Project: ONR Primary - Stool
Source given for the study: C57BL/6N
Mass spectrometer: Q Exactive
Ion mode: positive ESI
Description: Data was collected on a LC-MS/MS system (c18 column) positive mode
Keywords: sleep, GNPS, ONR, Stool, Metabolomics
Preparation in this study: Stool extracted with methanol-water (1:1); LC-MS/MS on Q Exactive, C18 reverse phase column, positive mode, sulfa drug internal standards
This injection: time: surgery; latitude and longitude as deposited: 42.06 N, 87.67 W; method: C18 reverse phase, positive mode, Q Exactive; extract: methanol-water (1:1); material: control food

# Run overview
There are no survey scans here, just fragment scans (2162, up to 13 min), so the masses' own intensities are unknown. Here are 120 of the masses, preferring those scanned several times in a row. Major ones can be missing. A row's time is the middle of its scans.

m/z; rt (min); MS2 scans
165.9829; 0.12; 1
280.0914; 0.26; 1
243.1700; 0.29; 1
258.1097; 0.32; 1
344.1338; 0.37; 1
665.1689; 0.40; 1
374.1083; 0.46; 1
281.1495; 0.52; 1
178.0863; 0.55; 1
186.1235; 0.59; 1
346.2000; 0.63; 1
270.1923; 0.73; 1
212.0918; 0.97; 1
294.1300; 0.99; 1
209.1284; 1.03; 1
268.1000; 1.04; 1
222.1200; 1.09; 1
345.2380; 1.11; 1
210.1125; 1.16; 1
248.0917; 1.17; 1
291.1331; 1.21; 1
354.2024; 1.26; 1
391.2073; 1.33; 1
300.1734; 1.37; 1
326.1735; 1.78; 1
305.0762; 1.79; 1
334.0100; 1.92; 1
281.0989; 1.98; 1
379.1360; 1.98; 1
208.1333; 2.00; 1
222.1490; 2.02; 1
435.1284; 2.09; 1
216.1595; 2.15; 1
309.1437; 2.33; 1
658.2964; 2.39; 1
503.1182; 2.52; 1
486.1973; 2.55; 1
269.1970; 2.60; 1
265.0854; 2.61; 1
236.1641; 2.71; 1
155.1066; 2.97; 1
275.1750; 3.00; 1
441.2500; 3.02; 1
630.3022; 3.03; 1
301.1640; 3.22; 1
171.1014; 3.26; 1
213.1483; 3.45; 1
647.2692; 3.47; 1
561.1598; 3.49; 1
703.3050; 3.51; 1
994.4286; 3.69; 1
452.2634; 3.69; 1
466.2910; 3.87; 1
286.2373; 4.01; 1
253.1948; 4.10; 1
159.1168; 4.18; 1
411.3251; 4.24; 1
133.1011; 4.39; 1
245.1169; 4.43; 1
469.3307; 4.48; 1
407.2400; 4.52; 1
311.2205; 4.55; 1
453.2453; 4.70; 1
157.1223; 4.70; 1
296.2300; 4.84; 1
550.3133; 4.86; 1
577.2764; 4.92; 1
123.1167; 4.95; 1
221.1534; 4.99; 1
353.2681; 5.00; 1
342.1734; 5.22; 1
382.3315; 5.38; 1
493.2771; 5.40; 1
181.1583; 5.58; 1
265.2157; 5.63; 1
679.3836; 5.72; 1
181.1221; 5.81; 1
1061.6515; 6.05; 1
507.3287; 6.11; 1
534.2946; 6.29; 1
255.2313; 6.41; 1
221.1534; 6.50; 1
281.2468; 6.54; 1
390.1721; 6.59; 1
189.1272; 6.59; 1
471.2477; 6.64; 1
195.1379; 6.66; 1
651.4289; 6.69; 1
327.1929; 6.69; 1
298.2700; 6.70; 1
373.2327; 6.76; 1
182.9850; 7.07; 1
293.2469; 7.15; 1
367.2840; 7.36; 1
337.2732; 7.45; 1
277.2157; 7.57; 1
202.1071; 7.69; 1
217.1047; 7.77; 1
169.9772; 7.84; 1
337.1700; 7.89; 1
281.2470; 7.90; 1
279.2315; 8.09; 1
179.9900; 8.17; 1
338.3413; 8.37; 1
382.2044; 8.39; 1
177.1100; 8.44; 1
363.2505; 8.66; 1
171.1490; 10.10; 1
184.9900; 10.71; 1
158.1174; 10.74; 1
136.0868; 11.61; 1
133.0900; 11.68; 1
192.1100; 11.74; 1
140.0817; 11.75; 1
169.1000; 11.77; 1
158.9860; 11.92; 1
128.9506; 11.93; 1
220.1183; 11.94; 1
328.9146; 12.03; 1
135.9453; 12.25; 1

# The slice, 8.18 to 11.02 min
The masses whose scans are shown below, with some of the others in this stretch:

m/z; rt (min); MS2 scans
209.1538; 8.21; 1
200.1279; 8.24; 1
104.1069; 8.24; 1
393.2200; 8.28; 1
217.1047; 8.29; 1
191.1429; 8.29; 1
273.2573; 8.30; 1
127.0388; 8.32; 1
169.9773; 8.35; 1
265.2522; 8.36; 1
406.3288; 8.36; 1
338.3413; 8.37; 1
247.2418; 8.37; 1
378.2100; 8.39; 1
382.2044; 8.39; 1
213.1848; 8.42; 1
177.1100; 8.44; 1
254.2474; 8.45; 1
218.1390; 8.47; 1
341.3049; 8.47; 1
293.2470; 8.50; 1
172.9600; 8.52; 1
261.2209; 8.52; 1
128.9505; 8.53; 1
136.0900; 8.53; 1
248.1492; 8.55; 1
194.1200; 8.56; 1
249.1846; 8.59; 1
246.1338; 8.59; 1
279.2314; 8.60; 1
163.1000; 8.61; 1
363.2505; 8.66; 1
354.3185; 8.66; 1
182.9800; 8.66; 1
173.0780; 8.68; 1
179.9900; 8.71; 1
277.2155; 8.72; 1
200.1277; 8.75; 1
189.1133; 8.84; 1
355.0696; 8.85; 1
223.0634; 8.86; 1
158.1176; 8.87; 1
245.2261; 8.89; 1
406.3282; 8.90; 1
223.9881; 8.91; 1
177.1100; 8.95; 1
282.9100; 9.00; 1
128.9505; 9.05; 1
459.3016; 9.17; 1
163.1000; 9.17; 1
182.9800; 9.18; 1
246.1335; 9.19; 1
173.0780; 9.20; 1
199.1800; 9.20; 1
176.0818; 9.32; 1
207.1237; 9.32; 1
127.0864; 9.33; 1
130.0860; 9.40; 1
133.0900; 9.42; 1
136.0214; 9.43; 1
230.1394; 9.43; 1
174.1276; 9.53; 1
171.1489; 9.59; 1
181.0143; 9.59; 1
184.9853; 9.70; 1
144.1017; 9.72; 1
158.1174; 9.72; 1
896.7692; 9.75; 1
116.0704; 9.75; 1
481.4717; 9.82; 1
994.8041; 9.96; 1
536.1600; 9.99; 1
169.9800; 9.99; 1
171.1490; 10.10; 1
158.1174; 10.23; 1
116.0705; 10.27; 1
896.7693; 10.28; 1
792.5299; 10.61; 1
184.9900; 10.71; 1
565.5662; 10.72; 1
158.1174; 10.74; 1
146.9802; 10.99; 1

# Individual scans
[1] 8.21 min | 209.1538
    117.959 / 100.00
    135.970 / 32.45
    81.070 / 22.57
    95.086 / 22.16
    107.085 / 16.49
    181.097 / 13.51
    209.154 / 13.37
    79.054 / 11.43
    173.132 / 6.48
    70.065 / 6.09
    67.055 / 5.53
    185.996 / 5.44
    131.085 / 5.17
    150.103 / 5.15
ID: Tentative composition C13H21O2+. Some main peaks are unassigned, so the spectrum may be mixed.

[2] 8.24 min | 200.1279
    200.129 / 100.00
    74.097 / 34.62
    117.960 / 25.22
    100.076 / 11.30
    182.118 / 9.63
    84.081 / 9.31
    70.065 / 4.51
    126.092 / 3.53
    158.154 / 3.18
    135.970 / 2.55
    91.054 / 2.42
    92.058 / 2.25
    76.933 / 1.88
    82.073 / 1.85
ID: Ion formula C10H18NO3+; adduct and structure open.
Peak assignments: 70.065 C4H8N+ (loss of C6H10O3); 74.097 C4H12N+ (loss of C6H6O3); 84.081 C5H10N+ (loss of C5H8O3); 91.054 C7H7+; 100.076 C5H10NO+ (loss of C5H8O2); 126.092 C7H12NO+ (loss of C3H6O2); 182.118 C10H16NO2+ (loss of H2O); 200.129 C10H18NO3+ (precursor)

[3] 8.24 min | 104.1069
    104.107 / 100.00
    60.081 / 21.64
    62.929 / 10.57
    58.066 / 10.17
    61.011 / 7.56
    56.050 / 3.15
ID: [M]+ of C5H14NO; a weak lead is Choline, C[N+](C)(C)CCO or something close to it. Class: Organonitrogen compounds.
Peak assignments: 56.050 C3H6N+; 58.066 C3H8N+ (loss of C2H6O); 60.081 C3H10N+ (loss of C2H4O); 104.107 C5H14NO+ (precursor)
Ranked candidates for C5H14NO [M]+: Choline, C[N+](C)(C)CCO 44%; none of these 56%

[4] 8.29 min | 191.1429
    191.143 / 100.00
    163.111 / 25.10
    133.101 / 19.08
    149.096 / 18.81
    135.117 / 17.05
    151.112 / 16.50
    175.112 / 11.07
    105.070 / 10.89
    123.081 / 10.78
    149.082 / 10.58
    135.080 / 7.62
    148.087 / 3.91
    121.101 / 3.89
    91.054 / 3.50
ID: Ion formula C13H19O+; adduct and structure open.
Peak assignments: 91.054 C7H7+ (loss of C6H12O); 105.070 C8H9+ (loss of C5H10O); 121.101 C9H13+ (loss of C4H6O); 123.081 C8H11O+ (loss of C5H8); 133.101 C10H13+ (loss of C3H6O); 135.080 C9H11O+ (loss of C4H8); 135.117 C10H15+ (loss of C3H4O); 149.096 C10H13O+ (loss of C3H6); 151.112 C10H15O+ (loss of C3H4); 163.111 C11H15O+ (loss of C2H4); 175.112 C12H15O+ (loss of CH4); 191.143 C13H19O+ (precursor)

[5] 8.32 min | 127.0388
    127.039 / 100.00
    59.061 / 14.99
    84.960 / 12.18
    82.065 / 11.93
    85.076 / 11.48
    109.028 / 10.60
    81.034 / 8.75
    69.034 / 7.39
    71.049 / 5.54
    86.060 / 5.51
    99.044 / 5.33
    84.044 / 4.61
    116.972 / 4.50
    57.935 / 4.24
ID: Ion formula C6H7O3+; adduct and structure open.

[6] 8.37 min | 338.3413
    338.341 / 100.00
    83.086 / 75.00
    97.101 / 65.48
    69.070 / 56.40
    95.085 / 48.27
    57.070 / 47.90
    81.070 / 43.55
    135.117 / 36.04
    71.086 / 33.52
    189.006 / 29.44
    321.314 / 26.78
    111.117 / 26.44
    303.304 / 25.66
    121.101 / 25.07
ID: Likely formula C22H43NO ([M+H]+, ion C22H44NO+). Class: Fatty Acyls.
Peak assignments: 57.070 C4H9+; 69.070 C5H9+; 71.086 C5H11+; 81.070 C6H9+; 83.086 C6H11+; 95.085 C7H11+; 97.101 C7H13+; 111.117 C8H15+; 121.101 C9H13+; 135.117 C10H15+; 303.304 C22H39+ (loss of H2O + NH3); 338.341 C22H44NO+ (precursor)

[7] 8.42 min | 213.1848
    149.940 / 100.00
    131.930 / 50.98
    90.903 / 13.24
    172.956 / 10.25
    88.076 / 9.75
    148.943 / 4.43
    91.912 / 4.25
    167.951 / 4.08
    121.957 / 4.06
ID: Reads as inorganic or metal-containing ion.

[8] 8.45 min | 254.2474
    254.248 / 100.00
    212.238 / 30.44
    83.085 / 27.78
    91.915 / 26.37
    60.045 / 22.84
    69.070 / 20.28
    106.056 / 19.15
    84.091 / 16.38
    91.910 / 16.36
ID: Ion formula C16H32NO+; adduct and structure open.
Peak assignments: 60.045 C2H6NO+ (loss of C14H26); 69.070 C5H9+ (loss of C11H23NO); 83.085 C6H11+ (loss of C10H21NO); 212.238 C14H30N+ (loss of C2H2O); 254.248 C16H32NO+ (precursor)

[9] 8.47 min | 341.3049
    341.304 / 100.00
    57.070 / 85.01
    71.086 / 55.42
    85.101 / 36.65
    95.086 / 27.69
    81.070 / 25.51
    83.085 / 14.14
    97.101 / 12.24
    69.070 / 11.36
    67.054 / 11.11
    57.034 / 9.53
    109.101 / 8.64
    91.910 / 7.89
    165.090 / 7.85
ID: Ion formula C21H41O3+; adduct and structure open. Class: Glycerolipids.
Peak assignments: 57.034 C3H5O+; 57.070 C4H9+; 67.054 C5H7+; 69.070 C5H9+; 71.086 C5H11+; 81.070 C6H9+; 83.085 C6H11+; 85.101 C6H13+; 95.086 C7H11+; 97.101 C7H13+; 109.101 C8H13+; 341.304 C21H41O3+ (precursor)

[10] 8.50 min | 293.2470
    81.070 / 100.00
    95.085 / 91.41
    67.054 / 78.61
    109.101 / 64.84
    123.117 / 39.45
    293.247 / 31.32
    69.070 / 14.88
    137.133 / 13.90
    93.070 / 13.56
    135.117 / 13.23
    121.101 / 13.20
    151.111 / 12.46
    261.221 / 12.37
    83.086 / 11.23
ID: Tentatively the lipid FA 18:3 methyl ester (C19H32O2, [M+H]+).
Peak assignments: 67.054 C5H7+; 69.070 C5H9+; 81.070 C6H9+; 83.086 C6H11+; 93.070 C7H9+; 95.085 C7H11+ (loss of C12H22O2); 109.101 C8H13+ (loss of C11H20O2); 121.101 C9H13+ (loss of C10H20O2); 123.117 C9H15+ (loss of C10H18O2); 135.117 C10H15+ (loss of C9H18O2); 137.133 C10H17+ (loss of C9H16O2); 151.111 C10H15O+ (loss of C9H18O); 261.221 C18H29O+ (loss of CH4O); 293.247 C19H33O2+ (precursor)

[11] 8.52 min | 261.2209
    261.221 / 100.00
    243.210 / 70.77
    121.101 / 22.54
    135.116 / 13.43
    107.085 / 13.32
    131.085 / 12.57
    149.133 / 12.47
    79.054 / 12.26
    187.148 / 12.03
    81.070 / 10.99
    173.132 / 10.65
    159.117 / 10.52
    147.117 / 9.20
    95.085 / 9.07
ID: Ion formula C18H29O+; adduct and structure open.
Peak assignments: 79.054 C6H7+ (loss of C12H22O); 81.070 C6H9+ (loss of C12H20O); 95.085 C7H11+ (loss of C11H18O); 107.085 C8H11+ (loss of C10H18O); 121.101 C9H13+ (loss of C9H16O); 131.085 C10H11+ (loss of C8H18O); 135.116 C10H15+ (loss of C8H14O); 147.117 C11H15+ (loss of C7H14O); 149.133 C11H17+ (loss of C7H12O); 159.117 C12H15+ (loss of C6H14O); 173.132 C13H17+ (loss of C5H12O); 187.148 C14H19+ (loss of C4H10O); 243.210 C18H27+ (loss of H2O); 261.221 C18H29O+ (precursor)

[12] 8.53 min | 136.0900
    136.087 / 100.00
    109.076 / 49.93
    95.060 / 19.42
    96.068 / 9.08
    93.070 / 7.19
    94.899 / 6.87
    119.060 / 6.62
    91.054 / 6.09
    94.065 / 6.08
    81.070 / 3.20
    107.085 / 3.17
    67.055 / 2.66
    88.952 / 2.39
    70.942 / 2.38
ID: Low-mass fragments fit 93.070 C7H9+, 91.054 C7H7+, 81.070 C6H9+, 67.055 C5H7+.

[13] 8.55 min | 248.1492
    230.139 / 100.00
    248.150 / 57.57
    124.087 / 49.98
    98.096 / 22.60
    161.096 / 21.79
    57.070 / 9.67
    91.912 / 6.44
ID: Tentative composition C11H22NO5+. The call may need more than this one scan.
Peak assignments: 57.070 C4H9+ (loss of C7H13NO5); 98.096 C6H12N+ (loss of C5H10O5); 230.139 C11H20NO4+ (loss of H2O); 248.150 C11H22NO5+ (precursor)
Ranked candidates for C11H21NO5 [M+H]+: OCC1OC(O)(CN2CCCCC2)C(O)C1O 15%; 2-(piperidin-1-ylmethyl)oxane-2,3,4,5-tetrol, OC1COC(O)(CN2CCCCC2)C(O)C1O 7%; OCC1(O)OC(CN2CCCCC2)C(O)C1O 3%; none of these 75%

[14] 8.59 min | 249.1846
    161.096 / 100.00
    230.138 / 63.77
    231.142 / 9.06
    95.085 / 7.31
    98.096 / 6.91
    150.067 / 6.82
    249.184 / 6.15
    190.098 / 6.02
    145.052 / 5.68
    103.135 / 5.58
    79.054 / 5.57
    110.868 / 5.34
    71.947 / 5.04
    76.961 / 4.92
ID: Tentative composition C16H25O2+.
Peak assignments: 79.054 C6H7+ (loss of C10H18O2); 95.085 C7H11+ (loss of C9H14O2); 161.096 C11H13O+ (loss of C5H12O); 249.184 C16H25O2+ (precursor)
Ranked candidates for C16H24O2 [M+H]+: 2,5-bis(2-methylbutan-2-yl)cyclohexa-2,5-diene-1,4-dione, CCC(C)(C)C1=CC(=O)C(C(C)(C)CC)=CC1=O 8%; 1-(2,2-dimethyl-3H-1-benzofuran-5-yl)-2-methylpentan-1-ol, CCCC(C)C(O)c1ccc2c(c1)CC(C)(C)O2 4%; 2,5-bis(3-methylbutyl)cyclohexa-2,5-diene-1,4-dione, CC(C)CCC1=CC(=O)C(CCC(C)C)=CC1=O 4%; none of these 84%

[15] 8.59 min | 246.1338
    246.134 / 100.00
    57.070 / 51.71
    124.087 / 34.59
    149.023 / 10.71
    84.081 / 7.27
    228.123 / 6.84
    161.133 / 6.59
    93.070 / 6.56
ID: Precursor loses H2O to 228.123, C6H10O5 to 84.081. Low-mass fragments fit 124.087 C6H10N3+, 93.070 C7H9+, 84.081 C5H10N+, 57.070 C4H9+.

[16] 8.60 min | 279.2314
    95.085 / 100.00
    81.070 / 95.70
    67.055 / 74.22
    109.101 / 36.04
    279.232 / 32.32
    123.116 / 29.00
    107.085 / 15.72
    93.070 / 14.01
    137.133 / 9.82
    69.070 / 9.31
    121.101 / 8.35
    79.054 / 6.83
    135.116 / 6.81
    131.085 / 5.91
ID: Ion formula C18H31O2+; adduct and structure open. Class: Fatty Acyls.
Peak assignments: 67.055 C5H7+; 69.070 C5H9+; 79.054 C6H7+; 81.070 C6H9+ (loss of C12H22O2); 93.070 C7H9+ (loss of C11H22O2); 95.085 C7H11+ (loss of C11H20O2); 107.085 C8H11+ (loss of C10H20O2); 109.101 C8H13+ (loss of C10H18O2); 121.101 C9H13+ (loss of C9H18O2); 123.116 C9H15+ (loss of C9H16O2); 131.085 C10H11+; 135.116 C10H15+ (loss of C8H16O2); 137.133 C10H17+ (loss of C8H14O2); 279.232 C18H31O2+ (precursor)

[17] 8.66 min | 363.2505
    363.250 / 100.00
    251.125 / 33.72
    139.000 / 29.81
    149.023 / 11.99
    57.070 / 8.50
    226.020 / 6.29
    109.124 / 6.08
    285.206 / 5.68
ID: Tentatively Bis(2-ethylhexyl), CCCCC(CC)COC(=O)C=CC(=O)OCC(CC)CCCC (C20H36O4, [M+Na]+). Class: Fatty Acyls.
Peak assignments: 57.070 C4H9+; 139.000 C4H4NaO4+; 251.125 C12H20NaO4+ (loss of C8H16); 285.206 C16H29O4+ (loss of C4H7Na); 363.250 C20H36NaO4+ (precursor)
Ranked candidates for C20H36O4 [M+Na]+: Bis(2-ethylhexyl), CCCCC(CC)COC(=O)C=CC(=O)OCC(CC)CCCC 67%; 2-Butenedioic acid (2Z)-, dioctyl ester, CCCCCCCCOC(=O)C=CC(=O)OCCCCCCCC 11%; bis(6-methylheptyl) (Z)-but-2-enedioate, CC(C)CCCCCOC(=O)C=CC(=O)OCCCCCC(C)C 8%; none of these 14%

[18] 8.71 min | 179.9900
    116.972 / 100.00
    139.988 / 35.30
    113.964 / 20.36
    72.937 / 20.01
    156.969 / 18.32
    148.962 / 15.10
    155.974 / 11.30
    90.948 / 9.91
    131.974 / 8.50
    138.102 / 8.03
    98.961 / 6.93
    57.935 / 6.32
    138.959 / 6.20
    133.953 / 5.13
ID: Reads as inorganic or metal-containing ion.

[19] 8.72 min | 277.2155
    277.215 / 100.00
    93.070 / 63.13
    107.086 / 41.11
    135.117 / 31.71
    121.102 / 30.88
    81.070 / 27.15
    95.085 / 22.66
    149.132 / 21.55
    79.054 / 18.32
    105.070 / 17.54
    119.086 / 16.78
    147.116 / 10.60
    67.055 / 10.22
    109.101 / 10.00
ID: Ion formula C18H29O2+; adduct and structure open.
Peak assignments: 67.055 C5H7+; 79.054 C6H7+ (loss of C12H22O2); 81.070 C6H9+ (loss of C12H20O2); 93.070 C7H9+ (loss of C11H20O2); 95.085 C7H11+ (loss of C11H18O2); 105.070 C8H9+ (loss of C10H20O2); 107.086 C8H11+ (loss of C10H18O2); 109.101 C8H13+ (loss of C10H16O2); 119.086 C9H11+ (loss of C9H18O2); 121.102 C9H13+ (loss of C9H16O2); 135.117 C10H15+ (loss of C8H14O2); 147.116 C11H15+ (loss of C7H14O2); 149.132 C11H17+ (loss of C7H12O2); 277.215 C18H29O2+ (precursor)

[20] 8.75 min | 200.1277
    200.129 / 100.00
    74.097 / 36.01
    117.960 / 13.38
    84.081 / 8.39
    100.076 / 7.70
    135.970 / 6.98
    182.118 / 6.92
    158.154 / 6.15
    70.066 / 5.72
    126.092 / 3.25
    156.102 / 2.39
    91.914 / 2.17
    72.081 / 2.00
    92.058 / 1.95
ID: Ion formula C10H18NO3+; adduct and structure open.
Peak assignments: 70.066 C4H8N+ (loss of C6H10O3); 72.081 C4H10N+ (loss of C6H8O3); 74.097 C4H12N+ (loss of C6H6O3); 84.081 C5H10N+ (loss of C5H8O3); 100.076 C5H10NO+ (loss of C5H8O2); 126.092 C7H12NO+ (loss of C3H6O2); 156.102 C8H14NO2+ (loss of C2H4O); 182.118 C10H16NO2+ (loss of H2O); 200.129 C10H18NO3+ (precursor)

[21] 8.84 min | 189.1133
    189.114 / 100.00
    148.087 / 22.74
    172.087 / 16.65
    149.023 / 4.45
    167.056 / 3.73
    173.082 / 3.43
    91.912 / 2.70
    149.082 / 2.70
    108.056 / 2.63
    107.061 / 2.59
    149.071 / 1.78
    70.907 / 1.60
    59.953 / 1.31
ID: Ion formula C10H13N4+; adduct and structure open.
Peak assignments: 107.061 C6H7N2+ (loss of C4H6N2); 108.056 C5H6N3+ (loss of C5H7N); 148.087 C8H10N3+ (loss of C2H3N); 149.082 C7H9N4+ (loss of C3H4); 172.087 C10H10N3+ (loss of NH3); 173.082 C9H9N4+ (loss of CH4); 189.114 C10H13N4+ (precursor)

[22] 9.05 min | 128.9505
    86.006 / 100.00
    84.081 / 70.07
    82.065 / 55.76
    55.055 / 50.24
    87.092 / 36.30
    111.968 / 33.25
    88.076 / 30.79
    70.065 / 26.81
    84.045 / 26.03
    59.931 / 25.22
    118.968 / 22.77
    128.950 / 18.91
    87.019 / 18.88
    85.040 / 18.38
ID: Reads as inorganic or metal-containing ion. This scan alone may not settle the call.

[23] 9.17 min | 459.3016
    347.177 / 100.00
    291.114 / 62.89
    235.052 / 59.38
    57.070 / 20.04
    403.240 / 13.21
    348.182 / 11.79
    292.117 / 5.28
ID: Likely formula C28H43O3P ([M+H]+, ion C28H44O3P+). Class: Benzene and substituted derivatives.
Peak assignments: 57.070 C4H9+; 235.052 C12H12O3P+; 291.114 C16H20O3P+ (loss of C12H24); 347.177 C20H28O3P+ (loss of C8H16); 403.240 C24H36O3P+ (loss of C4H8)
Ranked candidates for C28H43O3P [M+H]+: bis(2,4-ditert-butylphenyl) hydrogen phosphite, CC(C)(C)c1ccc(OP(O)Oc2ccc(C(C)(C)C)cc2C(C)(C)C)c(C(C)(C)C)c1 49%; bis(3,5-ditert-butylphenyl) hydrogen phosphite, CC(C)(C)c1cc(OP(O)Oc2cc(C(C)(C)C)cc(C(C)(C)C)c2)cc(C(C)(C)C)c1 3%; bis(3,4-ditert-butylphenyl) hydrogen phosphite, CC(C)(C)c1ccc(OP(O)Oc2ccc(C(C)(C)C)c(C(C)(C)C)c2)cc1C(C)(C)C 3%; none of these 45%

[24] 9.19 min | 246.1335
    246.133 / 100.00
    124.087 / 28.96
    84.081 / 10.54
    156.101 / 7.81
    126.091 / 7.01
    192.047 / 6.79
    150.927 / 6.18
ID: Precursor loses C6H10O5 to 84.081. Low-mass fragments fit 124.087 C6H10N3+, 84.081 C5H10N+. Often a marker: 84.081 (lysine or pipecolate immonium); isomers are possible.

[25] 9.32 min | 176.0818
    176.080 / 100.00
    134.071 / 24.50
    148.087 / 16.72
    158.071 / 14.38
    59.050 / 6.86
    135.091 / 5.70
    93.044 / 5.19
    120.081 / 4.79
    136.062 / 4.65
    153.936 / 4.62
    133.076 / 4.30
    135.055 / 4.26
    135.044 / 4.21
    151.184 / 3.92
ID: Likely formula C9H9N3O ([M+H]+, ion C9H10N3O+).
Peak assignments: 59.050 C3H7O+ (loss of C6H3N3); 93.044 C5H5N2+ (loss of C4H5NO); 120.081 C8H10N+ (loss of CN2O); 133.076 C8H9N2+ (loss of HNCO); 134.071 C7H8N3+ (loss of C2H2O); 135.055 C7H7N2O+ (loss of C2H3N); 148.087 C8H10N3+ (loss of CO); 158.071 C9H8N3+ (loss of H2O); 176.080 C9H10N3O+ (precursor)

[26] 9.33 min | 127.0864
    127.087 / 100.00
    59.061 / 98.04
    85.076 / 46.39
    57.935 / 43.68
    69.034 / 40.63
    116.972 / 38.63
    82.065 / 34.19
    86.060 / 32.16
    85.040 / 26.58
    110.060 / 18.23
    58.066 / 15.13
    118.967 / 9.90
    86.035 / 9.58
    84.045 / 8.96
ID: Ion formula C6H11N2O+; adduct and structure open.
Peak assignments: 58.066 C3H8N+ (loss of C3H3NO); 59.061 C2H7N2+ (loss of C4H4O); 69.034 C4H5O+ (loss of C2H6N2); 82.065 C5H8N+ (loss of CH3NO); 84.045 C4H6NO+ (loss of C2H5N); 85.040 C3H5N2O+ (loss of C3H6); 85.076 C4H9N2+ (loss of C2H2O); 86.060 C4H8NO+ (loss of C2H3N); 110.060 C6H8NO+ (loss of NH3); 127.087 C6H11N2O+ (precursor)

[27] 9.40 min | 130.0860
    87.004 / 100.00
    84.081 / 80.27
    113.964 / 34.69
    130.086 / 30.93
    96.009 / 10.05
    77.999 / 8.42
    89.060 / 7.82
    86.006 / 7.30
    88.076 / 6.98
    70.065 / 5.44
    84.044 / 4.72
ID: Likely formula C6H11NO2 ([M+H]+, ion C6H12NO2+). Some main peaks are unassigned, so the spectrum may be mixed.

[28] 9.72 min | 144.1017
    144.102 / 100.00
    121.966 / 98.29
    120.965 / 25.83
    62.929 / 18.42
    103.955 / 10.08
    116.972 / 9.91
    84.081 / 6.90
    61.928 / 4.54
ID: Tentative composition C7H14NO2+. Some main peaks are unassigned, so the spectrum may be mixed.

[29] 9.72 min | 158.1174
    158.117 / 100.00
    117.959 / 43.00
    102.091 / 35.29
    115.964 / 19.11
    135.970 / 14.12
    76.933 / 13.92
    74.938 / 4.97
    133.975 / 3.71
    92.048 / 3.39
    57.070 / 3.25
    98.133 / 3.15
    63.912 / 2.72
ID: Tentative composition C8H16NO2+.

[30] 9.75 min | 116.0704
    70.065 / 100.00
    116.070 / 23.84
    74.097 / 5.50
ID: [M+H]+ of C5H9NO2, probably Proline, O=C(O)C1CCCN1. Class: Carboxylic acids and derivatives.
Peak assignments: 70.065 C4H8N+ pyrrolinium (proline/pyrrolidine immonium); 116.070 C5H10NO2+ (precursor)
Ranked candidates for C5H9NO2 [M+H]+: Proline, O=C(O)C1CCCN1 79%; 2-(prop-1-enylamino)acetic acid, CC=CNCC(=O)O 3%; none of these 18%

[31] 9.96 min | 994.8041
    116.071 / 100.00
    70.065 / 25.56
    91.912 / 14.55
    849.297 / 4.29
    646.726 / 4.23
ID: Low-mass fragments fit 116.071 C5H10NO2+, 70.065 C4H8N+. Often a marker: 70.065 (proline immonium); isomers are possible.

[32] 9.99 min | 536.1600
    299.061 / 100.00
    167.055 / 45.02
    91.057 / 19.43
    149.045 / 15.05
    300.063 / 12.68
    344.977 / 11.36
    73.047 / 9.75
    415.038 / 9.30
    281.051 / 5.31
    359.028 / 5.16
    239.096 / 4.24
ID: Reads as siloxane background ion.

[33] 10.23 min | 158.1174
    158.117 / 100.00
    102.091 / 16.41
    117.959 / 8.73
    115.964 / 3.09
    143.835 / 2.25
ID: Tentative composition C8H16NO2+.
Peak assignments: 102.091 C5H12NO+ (loss of C3H4O); 158.117 C8H16NO2+ (precursor)

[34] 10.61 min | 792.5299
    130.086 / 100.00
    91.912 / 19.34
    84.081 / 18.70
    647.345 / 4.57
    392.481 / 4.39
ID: Low-mass fragments fit 130.086 C6H12NO2+, 84.081 C5H10N+. Often a marker: 84.081 (lysine or pipecolate immonium); isomers are possible.

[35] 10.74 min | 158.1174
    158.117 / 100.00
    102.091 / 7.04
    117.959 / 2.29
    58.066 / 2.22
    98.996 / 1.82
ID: Likely formula C8H15NO2 ([M+H]+, ion C8H16NO2+).
Peak assignments: 58.066 C3H8N+ (loss of C5H8O2); 102.091 C5H12NO+ (loss of C3H4O); 158.117 C8H16NO2+ (precursor)

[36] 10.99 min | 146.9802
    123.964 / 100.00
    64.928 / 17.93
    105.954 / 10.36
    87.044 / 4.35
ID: Probably not a sample metabolite as such: magnesium adduct ion, MgC2H4N2O2Cl+.

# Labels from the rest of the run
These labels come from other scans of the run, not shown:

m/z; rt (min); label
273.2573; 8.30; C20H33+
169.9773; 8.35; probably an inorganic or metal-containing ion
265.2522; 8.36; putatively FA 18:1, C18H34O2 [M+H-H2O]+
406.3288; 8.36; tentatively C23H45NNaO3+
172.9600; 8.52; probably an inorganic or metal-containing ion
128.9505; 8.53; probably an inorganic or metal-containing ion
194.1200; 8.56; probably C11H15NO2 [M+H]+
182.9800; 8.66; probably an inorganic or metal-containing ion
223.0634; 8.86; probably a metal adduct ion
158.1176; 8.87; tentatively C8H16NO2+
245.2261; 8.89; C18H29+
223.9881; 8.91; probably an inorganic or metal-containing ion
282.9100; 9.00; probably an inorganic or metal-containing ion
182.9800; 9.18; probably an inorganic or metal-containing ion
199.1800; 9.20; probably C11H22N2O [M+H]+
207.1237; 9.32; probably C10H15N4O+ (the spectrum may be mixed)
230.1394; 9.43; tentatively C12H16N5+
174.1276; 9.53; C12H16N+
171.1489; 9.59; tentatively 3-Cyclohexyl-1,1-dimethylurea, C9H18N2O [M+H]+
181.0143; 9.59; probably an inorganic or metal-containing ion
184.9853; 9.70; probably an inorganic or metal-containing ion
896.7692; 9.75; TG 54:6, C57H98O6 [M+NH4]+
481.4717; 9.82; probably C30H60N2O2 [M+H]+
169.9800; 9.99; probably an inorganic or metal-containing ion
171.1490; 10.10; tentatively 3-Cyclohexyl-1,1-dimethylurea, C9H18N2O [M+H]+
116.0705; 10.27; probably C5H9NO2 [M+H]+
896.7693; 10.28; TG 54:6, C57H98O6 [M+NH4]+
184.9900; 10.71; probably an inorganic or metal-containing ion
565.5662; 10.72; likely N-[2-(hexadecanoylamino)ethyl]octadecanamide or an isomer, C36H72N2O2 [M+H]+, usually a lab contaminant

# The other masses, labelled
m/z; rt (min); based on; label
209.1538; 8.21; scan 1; tentatively C13H21O2+ (the spectrum may be mixed)
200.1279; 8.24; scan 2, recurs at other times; C10H18NO3+ (perhaps background, or a peak's tail)
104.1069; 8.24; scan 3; tentatively Choline or an isomer, C5H14NO [M]+
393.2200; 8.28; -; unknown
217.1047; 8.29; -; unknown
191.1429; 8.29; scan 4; C13H19O+
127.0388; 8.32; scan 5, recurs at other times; probably C6H7O3+ (perhaps background, or a peak's tail)
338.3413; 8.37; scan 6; probably C22H43NO [M+H]+
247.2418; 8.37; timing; probably [M+H-2H2O]+ of the molecule that gives 265.2522 (putatively FA 18:1)
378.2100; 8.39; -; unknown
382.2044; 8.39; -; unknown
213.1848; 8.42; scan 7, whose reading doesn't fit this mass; unknown
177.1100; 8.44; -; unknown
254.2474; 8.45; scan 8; C16H32NO+
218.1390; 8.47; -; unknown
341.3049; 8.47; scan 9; C21H41O3+
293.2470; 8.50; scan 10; tentatively FA 18:3 methyl ester, C19H32O2 [M+H]+
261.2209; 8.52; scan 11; C18H29O+
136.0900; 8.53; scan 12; unknown
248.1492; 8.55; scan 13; tentatively C11H22NO5+
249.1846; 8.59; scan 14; tentatively C16H25O2+
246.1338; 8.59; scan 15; unknown
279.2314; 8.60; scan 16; C18H31O2+
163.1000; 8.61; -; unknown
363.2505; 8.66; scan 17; tentatively Bis(2-ethylhexyl), C20H36O4 [M+Na]+, usually a lab contaminant
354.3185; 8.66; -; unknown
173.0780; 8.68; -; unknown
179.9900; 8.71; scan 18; probably an inorganic or metal-containing ion
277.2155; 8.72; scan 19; C18H29O2+
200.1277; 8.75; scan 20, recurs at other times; C10H18NO3+ (perhaps background, or a peak's tail)
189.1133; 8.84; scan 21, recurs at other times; C10H13N4+ (perhaps background, or a peak's tail)
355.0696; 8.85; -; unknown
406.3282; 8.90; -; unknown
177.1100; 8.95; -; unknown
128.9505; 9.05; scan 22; probably an inorganic or metal-containing ion
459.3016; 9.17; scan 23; probably C28H43O3P [M+H]+
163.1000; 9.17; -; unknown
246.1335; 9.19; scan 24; unknown
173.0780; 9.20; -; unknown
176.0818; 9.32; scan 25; probably C9H9N3O [M+H]+
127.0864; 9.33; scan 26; C6H11N2O+
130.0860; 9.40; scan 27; probably C6H11NO2 [M+H]+ (the spectrum may be mixed)
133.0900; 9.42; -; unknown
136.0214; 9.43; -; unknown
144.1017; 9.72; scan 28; tentatively C7H14NO2+ (the spectrum may be mixed)
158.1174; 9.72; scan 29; tentatively C8H16NO2+
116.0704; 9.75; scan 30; likely Proline, C5H9NO2 [M+H]+
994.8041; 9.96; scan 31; unknown
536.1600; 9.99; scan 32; probably a siloxane background ion
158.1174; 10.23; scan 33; tentatively C8H16NO2+
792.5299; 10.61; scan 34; unknown
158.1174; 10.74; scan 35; probably C8H15NO2 [M+H]+
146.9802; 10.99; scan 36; probably a magnesium adduct ion

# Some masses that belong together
- At 8.36 min, 2 masses probably come from one molecule, putatively FA 18:1 (C18H34O2): 265.2522 [M+H-H2O]+ and 247.2418 [M+H-2H2O]+.